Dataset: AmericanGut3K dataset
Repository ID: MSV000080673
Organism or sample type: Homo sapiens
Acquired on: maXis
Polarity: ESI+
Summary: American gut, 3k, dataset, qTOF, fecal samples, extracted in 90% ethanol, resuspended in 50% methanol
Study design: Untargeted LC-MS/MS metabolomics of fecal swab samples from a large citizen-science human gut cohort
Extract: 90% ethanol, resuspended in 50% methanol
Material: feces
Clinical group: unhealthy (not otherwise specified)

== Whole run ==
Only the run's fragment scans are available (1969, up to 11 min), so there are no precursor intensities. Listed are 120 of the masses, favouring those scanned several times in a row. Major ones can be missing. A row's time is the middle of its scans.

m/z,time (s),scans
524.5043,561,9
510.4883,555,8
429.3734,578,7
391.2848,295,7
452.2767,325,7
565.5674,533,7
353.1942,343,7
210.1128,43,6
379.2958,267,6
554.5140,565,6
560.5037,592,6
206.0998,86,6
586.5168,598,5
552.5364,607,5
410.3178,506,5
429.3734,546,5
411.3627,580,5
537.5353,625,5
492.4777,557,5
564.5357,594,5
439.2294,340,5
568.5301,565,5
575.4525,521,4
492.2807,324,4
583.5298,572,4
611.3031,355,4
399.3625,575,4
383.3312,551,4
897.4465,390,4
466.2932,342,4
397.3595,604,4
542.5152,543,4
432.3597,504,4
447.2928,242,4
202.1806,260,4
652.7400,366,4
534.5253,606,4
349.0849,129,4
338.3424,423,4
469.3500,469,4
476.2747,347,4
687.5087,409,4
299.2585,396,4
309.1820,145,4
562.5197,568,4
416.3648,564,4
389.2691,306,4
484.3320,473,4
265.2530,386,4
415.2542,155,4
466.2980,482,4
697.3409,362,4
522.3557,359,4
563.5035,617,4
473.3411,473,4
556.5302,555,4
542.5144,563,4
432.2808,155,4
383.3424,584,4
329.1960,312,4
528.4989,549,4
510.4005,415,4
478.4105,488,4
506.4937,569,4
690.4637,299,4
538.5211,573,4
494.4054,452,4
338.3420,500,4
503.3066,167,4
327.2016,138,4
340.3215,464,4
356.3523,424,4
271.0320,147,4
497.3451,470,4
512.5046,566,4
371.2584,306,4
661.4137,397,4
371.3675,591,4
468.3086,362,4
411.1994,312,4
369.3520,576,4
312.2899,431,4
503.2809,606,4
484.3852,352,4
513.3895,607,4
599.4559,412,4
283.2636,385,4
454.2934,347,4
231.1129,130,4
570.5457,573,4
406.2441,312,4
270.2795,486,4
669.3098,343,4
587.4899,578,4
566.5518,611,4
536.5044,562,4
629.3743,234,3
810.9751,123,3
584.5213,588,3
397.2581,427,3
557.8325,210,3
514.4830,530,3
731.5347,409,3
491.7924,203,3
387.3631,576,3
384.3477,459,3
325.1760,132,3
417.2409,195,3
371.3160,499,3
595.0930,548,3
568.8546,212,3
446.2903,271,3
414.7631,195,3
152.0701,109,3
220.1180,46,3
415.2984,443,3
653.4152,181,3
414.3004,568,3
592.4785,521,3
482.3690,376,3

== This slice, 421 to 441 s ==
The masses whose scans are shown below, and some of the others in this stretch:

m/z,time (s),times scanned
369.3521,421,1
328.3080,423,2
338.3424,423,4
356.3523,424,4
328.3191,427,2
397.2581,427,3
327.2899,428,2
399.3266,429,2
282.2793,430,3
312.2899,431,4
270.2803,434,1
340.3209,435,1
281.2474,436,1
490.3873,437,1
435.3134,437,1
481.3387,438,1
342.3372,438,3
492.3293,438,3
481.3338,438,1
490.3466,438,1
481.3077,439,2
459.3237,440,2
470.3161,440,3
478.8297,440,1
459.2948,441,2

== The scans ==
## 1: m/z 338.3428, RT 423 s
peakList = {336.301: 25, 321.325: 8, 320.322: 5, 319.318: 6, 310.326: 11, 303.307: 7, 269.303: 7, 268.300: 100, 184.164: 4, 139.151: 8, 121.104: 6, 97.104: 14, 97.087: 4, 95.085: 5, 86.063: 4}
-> Ion formula C22H44NO+; adduct and structure open. A better scan would help confirm this. Confidence 0.91.

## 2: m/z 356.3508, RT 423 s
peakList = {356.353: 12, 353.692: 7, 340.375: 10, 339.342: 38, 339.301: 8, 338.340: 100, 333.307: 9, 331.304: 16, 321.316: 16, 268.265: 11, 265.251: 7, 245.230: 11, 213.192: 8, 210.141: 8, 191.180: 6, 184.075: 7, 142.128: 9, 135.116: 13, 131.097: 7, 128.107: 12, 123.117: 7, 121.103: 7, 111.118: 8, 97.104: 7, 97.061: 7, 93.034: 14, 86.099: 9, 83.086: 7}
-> Neutral losses: H2O to 338.340. By mass alone: 128.107 C7H14NO+, 123.117 C9H15+, 83.086 C6H11+.

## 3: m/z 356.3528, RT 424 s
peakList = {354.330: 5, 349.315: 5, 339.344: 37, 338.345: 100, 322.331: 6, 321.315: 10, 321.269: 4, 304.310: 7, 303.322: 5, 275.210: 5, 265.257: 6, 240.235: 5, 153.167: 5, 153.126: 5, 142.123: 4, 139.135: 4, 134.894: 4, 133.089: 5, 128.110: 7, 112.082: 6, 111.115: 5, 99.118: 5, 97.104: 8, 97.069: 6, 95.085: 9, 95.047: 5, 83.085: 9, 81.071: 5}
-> Ion formula C22H46NO2+; adduct and structure open.

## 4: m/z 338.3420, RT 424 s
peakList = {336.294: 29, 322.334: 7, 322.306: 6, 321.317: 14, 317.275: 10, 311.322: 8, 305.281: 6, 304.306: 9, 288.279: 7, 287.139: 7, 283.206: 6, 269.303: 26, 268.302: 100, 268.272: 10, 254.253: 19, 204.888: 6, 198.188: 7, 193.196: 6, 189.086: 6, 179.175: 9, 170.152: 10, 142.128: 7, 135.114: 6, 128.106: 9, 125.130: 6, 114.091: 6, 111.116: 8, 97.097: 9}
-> Tentative composition C22H44NO+.

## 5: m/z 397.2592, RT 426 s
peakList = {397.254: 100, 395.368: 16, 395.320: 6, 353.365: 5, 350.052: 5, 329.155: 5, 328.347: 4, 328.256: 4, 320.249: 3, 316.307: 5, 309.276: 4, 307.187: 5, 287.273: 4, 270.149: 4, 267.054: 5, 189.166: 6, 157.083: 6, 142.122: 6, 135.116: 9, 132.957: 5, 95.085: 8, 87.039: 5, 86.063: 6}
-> By mass alone: 142.122 C8H16NO+, 95.085 C7H11+.

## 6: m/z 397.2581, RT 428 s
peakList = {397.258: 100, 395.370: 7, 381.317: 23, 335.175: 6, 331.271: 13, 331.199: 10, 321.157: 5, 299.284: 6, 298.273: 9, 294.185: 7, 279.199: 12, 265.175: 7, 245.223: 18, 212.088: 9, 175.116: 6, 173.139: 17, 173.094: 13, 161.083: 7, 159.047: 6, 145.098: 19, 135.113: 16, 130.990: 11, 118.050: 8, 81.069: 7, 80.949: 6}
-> By mass alone: 135.113 C5H15N2O2+, 118.050 C4H8NO3+.

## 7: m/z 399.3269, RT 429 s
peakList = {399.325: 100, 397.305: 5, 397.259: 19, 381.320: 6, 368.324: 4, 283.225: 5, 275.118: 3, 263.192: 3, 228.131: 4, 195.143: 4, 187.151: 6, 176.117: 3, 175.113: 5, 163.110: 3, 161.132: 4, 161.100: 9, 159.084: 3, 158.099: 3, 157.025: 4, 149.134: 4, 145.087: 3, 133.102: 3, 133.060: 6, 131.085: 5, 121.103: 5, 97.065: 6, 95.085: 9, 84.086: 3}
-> Tentative composition C27H43O2+. A better scan would help confirm this.

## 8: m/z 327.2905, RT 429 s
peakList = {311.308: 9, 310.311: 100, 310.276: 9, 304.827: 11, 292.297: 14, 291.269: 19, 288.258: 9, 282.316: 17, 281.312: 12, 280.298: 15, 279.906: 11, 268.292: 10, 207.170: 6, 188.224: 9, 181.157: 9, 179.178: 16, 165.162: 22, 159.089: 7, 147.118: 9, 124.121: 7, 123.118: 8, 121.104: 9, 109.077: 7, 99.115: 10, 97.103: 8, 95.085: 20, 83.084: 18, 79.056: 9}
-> Tentative composition C20H39O3+. A better scan would help confirm this. Much of the strong signal is not assigned to this ion.

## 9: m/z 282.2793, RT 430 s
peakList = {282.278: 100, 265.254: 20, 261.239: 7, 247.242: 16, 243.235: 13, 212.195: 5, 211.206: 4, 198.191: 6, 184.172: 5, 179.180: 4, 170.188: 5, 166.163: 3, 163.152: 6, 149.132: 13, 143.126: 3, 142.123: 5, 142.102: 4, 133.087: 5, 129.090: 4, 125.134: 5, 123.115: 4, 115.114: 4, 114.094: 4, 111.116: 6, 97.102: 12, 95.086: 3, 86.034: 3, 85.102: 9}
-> Ion formula C18H36NO+; adduct and structure open.

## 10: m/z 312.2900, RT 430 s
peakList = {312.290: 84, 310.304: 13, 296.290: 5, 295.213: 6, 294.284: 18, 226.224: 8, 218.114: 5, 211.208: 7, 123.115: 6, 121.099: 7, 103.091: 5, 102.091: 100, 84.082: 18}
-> C19H38NO2+; most likely C19H37NO2 as [M+H]+. No structure assigned. Confidence 0.89.

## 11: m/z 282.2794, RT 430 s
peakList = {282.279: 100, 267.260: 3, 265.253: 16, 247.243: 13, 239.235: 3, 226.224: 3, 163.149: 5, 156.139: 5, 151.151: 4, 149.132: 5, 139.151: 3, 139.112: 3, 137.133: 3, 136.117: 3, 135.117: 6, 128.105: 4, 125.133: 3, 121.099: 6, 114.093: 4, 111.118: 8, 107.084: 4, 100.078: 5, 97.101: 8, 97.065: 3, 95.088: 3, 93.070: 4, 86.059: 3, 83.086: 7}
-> Ion formula C18H36NO+; adduct and structure open. A better scan would help confirm this.

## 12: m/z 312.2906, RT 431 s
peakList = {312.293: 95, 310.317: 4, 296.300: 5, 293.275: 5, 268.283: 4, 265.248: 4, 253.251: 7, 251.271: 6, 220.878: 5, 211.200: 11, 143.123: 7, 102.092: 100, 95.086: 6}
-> Formula candidates: C19H38NO2+, score 0.42. By mass alone: 102.092 C5H12NO+, 95.086 C7H11+.

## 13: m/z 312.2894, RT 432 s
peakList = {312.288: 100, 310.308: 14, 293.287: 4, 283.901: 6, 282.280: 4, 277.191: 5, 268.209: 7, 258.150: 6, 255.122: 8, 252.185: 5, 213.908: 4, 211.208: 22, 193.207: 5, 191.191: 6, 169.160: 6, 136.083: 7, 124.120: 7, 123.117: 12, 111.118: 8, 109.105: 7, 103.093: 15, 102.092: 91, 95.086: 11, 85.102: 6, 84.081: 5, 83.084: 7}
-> By mass alone: 123.117 C9H15+, 95.086 C7H11+, 84.081 C5H10N+.

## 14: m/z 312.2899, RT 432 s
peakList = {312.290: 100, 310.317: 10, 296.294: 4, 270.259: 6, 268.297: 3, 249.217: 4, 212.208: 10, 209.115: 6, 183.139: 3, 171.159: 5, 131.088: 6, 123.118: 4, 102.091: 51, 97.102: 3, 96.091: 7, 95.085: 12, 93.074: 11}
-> C19H38NO2+; most likely C19H37NO2 as [M+H]+. No structure assigned. Confidence 0.88.
Ranked candidates for C19H34O2 [M+NH4]+:
  Sterculic acid, CCCCCCCCC1=C(CCCCCCCC(=O)O)C1: 0.10
  none of these: 0.90

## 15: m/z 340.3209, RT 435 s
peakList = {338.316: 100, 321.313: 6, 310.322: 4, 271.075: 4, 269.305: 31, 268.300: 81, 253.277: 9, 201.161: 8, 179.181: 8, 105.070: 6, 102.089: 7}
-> Tentative composition C21H42NO2+.

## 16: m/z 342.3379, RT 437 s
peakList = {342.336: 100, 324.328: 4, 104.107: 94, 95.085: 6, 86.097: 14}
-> C21H44NO2+; most likely C21H43NO2 as [M+H]+. No structure assigned. Confidence 0.90.

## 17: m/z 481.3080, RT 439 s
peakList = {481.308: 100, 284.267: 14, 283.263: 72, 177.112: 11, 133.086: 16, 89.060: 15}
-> By mass alone: 133.086 C6H13O3+, 89.060 C4H9O2+.

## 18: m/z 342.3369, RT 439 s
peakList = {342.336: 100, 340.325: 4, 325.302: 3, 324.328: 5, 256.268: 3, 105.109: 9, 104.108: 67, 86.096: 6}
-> C21H44NO2+; most likely C21H43NO2 as [M+H]+. No structure assigned. A better scan would help confirm this. Confidence 0.82.
Ranked candidates for C21H43NO2 [M+H]+:
  N-[(2R)-1-hydroxy-3-methylbutan-2-yl]hexadecanamide, CCCCCCCCCCCCCCCC(=O)NC(CO)C(C)C: 0.34
  N-(1-hydroxypentyl)hexadecanamide, CCCCCCCCCCCCCCCC(=O)NC(O)CCCC: 0.11
  none of these: 0.55

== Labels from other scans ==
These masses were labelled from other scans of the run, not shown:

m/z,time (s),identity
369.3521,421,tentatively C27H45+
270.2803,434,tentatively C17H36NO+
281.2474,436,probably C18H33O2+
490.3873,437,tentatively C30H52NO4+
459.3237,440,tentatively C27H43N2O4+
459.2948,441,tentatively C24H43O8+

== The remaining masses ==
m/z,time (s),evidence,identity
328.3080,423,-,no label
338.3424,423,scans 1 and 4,probably C22H44NO+
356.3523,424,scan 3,probably C22H46NO2+
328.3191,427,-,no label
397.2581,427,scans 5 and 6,no label
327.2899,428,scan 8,tentatively C20H39O3+ (the spectrum may be mixed)
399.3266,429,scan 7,tentatively C27H43O2+
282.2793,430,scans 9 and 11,probably C18H36NO+
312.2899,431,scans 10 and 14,probably C19H37NO2 [M+H]+
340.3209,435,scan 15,tentatively C21H42NO2+
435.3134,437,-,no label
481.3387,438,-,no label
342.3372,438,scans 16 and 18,probably C21H43NO2 [M+H]+
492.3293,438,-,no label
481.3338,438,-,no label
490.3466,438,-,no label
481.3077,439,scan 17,no label
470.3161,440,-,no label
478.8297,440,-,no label